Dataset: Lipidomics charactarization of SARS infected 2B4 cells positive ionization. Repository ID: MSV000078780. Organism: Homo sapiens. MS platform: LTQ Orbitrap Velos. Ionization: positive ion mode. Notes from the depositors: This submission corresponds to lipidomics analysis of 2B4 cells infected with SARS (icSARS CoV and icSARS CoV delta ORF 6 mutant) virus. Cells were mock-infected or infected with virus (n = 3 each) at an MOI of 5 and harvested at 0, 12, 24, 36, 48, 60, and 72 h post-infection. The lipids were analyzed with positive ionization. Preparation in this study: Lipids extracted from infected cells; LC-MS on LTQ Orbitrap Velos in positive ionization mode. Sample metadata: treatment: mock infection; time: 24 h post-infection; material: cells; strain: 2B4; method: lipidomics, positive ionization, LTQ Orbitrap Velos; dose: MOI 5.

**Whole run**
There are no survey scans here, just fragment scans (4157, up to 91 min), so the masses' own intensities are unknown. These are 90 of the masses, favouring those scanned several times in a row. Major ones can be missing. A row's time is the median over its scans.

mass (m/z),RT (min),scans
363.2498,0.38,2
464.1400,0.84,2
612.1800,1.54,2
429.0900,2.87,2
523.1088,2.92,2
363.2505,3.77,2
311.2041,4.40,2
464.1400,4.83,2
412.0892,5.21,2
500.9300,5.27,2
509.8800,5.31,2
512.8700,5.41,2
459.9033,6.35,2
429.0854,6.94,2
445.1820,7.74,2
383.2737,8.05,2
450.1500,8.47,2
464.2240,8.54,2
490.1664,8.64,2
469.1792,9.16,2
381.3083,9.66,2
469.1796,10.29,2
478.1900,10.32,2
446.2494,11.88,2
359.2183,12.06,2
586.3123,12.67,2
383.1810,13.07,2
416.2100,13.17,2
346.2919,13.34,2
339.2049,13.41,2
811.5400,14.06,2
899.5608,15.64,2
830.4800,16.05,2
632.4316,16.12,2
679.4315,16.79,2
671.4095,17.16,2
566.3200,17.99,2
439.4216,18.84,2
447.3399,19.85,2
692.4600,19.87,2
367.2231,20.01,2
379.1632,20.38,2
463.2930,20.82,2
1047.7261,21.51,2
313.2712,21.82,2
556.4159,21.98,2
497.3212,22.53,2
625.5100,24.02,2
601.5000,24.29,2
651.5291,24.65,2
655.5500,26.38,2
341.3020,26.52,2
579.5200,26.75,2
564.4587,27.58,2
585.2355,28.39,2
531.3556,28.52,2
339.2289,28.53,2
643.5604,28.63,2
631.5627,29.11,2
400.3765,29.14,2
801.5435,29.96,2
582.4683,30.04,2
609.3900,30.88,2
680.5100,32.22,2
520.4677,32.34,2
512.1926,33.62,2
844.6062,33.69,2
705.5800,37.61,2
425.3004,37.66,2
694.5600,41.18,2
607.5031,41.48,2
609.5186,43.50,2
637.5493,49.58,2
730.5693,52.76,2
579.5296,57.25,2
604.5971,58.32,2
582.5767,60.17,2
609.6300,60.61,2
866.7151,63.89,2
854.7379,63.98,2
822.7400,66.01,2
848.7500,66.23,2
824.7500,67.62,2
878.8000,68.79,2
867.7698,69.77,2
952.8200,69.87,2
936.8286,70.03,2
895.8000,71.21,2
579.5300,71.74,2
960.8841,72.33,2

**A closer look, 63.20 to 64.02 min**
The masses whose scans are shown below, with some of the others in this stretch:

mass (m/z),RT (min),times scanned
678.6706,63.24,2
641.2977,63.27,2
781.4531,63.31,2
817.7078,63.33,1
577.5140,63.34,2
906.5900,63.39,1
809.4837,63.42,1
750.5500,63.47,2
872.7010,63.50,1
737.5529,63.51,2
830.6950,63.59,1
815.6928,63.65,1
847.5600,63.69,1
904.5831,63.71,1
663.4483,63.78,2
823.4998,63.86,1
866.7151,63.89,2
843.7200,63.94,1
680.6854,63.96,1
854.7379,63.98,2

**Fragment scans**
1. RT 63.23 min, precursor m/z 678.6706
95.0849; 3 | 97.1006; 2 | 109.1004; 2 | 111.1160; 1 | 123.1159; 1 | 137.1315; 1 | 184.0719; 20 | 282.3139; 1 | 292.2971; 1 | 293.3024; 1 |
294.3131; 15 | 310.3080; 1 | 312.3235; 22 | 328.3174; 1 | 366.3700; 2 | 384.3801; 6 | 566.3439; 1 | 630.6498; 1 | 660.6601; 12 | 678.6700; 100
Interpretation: Losses from the precursor: H2O to 660.6601. Low-mass fragments fit 123.1159 C9H15+, 111.1160 C8H15+, 109.1004 C8H13+, 97.1006 C7H13+, 95.0849 C7H11+. No confident formula. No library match.

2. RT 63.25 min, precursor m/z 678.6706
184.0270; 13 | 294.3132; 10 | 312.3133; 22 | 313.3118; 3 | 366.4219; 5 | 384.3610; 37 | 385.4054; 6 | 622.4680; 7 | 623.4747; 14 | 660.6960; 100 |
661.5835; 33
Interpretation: Tentative composition C44H88NO3+.

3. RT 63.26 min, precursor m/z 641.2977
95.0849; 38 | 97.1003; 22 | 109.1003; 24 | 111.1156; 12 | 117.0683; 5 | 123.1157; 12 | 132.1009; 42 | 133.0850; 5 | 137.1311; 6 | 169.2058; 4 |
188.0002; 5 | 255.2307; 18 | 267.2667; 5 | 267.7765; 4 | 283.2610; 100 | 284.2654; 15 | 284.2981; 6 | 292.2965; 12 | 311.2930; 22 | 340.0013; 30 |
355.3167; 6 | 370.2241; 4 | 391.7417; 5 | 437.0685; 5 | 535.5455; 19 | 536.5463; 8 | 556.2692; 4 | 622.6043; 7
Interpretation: Low-mass fragments fit 137.1311 C10H17+, 133.0850 C6H13O3+, 132.1009 C6H14NO2+, 123.1157 C9H15+, 111.1156 C8H15+, 109.1003 C8H13+, 97.1003 C7H13+, 95.0849 C7H11+. No confident formula. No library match.

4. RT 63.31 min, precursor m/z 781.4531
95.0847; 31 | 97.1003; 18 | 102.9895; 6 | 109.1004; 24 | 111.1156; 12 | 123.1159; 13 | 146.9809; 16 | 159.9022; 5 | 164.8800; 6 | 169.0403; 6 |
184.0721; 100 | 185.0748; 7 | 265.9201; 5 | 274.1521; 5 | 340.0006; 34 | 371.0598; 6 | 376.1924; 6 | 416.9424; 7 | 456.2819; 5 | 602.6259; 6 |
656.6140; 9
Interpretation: Low-mass fragments fit 123.1159 C9H15+, 111.1156 C8H15+, 109.1004 C8H13+, 97.1003 C7H13+, 95.0847 C7H11+. No confident formula. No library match.

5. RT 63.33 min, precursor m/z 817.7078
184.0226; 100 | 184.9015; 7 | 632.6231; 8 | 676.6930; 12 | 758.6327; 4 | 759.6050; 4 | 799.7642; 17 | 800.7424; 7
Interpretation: Composition C47H98N2O6P+; not identified further. A better scan would help confirm this.

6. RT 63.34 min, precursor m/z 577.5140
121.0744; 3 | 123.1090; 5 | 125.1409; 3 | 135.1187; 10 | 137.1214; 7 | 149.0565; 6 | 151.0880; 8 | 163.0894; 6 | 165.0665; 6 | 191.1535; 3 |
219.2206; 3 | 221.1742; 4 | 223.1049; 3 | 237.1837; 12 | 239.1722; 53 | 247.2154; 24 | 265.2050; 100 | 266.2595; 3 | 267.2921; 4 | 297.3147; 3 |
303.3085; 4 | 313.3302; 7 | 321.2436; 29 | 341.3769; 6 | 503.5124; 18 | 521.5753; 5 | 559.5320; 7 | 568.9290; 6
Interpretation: Tentative composition C37H69O4+. A better scan would help confirm this.

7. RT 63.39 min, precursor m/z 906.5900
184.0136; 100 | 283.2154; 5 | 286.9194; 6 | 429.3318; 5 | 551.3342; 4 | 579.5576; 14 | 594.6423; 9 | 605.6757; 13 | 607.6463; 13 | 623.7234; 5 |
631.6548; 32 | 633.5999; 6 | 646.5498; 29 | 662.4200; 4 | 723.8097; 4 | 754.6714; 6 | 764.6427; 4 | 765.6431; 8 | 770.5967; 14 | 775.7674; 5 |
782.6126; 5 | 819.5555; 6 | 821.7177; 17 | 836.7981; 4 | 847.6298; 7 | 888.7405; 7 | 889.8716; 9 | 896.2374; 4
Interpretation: Tentative composition C47H87NO13P+. The selected precursor is its M+2 isotope peak. Estimated probability 0.66.

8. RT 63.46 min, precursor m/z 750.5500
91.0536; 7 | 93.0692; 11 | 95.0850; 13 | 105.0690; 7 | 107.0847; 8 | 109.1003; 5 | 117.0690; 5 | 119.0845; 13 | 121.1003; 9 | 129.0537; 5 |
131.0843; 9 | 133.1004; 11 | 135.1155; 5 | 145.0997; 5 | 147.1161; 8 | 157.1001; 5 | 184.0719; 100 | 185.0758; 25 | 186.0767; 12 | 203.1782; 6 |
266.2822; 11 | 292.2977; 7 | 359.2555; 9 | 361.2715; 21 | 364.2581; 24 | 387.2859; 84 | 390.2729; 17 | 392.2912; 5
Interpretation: Low-mass fragments fit 147.1161 C11H15+, 145.0997 C11H13+, 133.1004 C10H13+, 131.0843 C10H11+, 129.0537 C6H9O3+, 121.1003 C9H13+, 119.0845 C9H11+, 109.1003 C8H13+, 107.0847 C8H11+, 105.0690 C8H9+, 95.0850 C7H11+, 93.0692 C7H9+, 91.0536 C7H7+. No confident formula. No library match.

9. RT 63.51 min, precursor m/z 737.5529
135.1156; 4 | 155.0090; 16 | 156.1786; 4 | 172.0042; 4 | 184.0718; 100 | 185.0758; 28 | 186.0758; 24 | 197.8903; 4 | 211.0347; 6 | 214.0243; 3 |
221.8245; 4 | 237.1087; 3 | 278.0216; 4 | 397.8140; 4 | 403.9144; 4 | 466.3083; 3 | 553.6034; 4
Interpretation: Probably SM 37:5;O2, C42H77N2O6P, as [M+H]+. Estimated probability 0.76.
Peak assignments: 135.1156 C10H15+; 155.0090 C3H8O5P+; 184.0718 C5H15NO4P+; 211.0347 C6H12O6P+

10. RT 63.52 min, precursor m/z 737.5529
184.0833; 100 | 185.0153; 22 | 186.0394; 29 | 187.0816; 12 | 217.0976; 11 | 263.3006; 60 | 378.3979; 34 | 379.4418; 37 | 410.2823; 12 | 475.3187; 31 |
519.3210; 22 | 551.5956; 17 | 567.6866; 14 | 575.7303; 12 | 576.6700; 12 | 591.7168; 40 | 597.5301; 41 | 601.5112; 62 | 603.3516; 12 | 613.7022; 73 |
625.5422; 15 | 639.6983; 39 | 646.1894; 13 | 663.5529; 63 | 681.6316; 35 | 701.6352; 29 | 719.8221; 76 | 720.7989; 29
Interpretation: Tentative composition C42H78N2O6P+. A better scan would help confirm this.

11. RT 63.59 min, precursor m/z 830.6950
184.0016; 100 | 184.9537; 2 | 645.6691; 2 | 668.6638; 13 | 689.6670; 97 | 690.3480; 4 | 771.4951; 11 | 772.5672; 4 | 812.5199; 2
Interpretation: Tentative composition C48H97NO7P+. A better scan would help confirm this.

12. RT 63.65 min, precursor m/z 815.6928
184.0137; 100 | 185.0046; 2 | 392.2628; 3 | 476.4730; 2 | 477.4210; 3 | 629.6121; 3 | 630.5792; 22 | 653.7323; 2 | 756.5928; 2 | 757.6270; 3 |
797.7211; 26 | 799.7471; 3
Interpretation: Probably SM 42:1;O2, C47H95N2O6P, as [M+H]+. A better scan would help confirm this. Estimated probability 0.72.
Peak assignments: 184.0137 C7H7NO3P+

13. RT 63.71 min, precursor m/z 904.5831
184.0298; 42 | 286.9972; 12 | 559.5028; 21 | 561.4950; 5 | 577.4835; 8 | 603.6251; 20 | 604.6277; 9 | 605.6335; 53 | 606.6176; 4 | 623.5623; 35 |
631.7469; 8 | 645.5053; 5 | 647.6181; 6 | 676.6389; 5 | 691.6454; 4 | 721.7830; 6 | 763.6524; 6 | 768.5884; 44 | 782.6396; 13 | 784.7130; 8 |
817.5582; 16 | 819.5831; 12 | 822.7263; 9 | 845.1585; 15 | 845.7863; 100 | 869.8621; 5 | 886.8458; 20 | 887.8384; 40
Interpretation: Tentative composition C47H87NO13P+.

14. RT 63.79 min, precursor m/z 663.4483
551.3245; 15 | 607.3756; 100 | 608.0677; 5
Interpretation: Composition C42H64O4P+; not identified further. A better scan would help confirm this. Some main peaks are unassigned, so the spectrum may be mixed.

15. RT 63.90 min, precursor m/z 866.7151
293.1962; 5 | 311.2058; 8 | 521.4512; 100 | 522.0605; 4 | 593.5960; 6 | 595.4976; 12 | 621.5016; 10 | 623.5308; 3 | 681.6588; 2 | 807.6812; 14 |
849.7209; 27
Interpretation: Tentative composition C55H96NO6+.
Peak assignments: 521.4512 C33H61O4+; 593.5960 C43H77+; 621.5016 C38H69O6+; 807.6812 C53H91O5+ loss of C2H5NO

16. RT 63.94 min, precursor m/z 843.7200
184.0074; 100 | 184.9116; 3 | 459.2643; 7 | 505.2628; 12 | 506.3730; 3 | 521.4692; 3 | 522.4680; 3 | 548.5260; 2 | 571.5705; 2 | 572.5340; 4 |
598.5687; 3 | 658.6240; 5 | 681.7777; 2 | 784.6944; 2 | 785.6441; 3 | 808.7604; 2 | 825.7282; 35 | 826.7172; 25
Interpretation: Tentative composition C49H100N2O6P+. A better scan would help confirm this.

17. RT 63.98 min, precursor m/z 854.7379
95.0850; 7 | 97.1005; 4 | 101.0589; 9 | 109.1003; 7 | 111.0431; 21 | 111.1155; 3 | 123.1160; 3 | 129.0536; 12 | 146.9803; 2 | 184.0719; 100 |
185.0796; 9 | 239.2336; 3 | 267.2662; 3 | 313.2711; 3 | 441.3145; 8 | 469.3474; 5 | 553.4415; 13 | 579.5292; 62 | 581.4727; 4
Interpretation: Low-mass fragments fit 129.0536 C6H9O3+, 111.0431 C6H7O2+, 109.1003 C8H13+, 101.0589 C5H9O2+, 95.0850 C7H11+. No confident formula. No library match.

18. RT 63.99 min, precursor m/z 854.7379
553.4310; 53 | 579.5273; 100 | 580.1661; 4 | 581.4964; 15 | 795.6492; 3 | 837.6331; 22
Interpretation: Composition C51H100NO8+; not identified further. A better scan would help confirm this.

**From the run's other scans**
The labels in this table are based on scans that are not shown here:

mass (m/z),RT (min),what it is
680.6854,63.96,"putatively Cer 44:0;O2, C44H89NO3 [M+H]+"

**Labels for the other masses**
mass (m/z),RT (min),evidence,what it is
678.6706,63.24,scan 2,tentatively C44H88NO3+
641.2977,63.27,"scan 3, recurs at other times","no label (perhaps background, or a peak's tail)"
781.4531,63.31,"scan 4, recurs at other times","no label (perhaps background, or a peak's tail)"
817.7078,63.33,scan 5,probably C47H98N2O6P+
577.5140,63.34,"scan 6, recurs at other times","tentatively C37H69O4+ (perhaps background, or a peak's tail)"
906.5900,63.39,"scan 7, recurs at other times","perhaps an isotope peak of C47H87NO13P+ (perhaps background, or a peak's tail)"
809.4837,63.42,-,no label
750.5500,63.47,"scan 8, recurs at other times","no label (perhaps background, or a peak's tail)"
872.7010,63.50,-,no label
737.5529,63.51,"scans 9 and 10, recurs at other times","likely SM 37:5;O2, C42H77N2O6P [M+H]+ (perhaps background, or a peak's tail)"
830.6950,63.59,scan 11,tentatively C48H97NO7P+
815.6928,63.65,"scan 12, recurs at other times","likely SM 42:1;O2, C47H95N2O6P [M+H]+ (perhaps background, or a peak's tail)"
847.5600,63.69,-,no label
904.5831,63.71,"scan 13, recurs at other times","tentatively C47H87NO13P+ (perhaps background, or a peak's tail)"
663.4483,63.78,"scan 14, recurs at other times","probably C42H64O4P+ (the spectrum may be mixed) (perhaps background, or a peak's tail)"
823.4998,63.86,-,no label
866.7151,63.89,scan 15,tentatively C55H96NO6+
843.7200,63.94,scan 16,tentatively C49H100N2O6P+
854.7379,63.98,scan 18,probably C51H100NO8+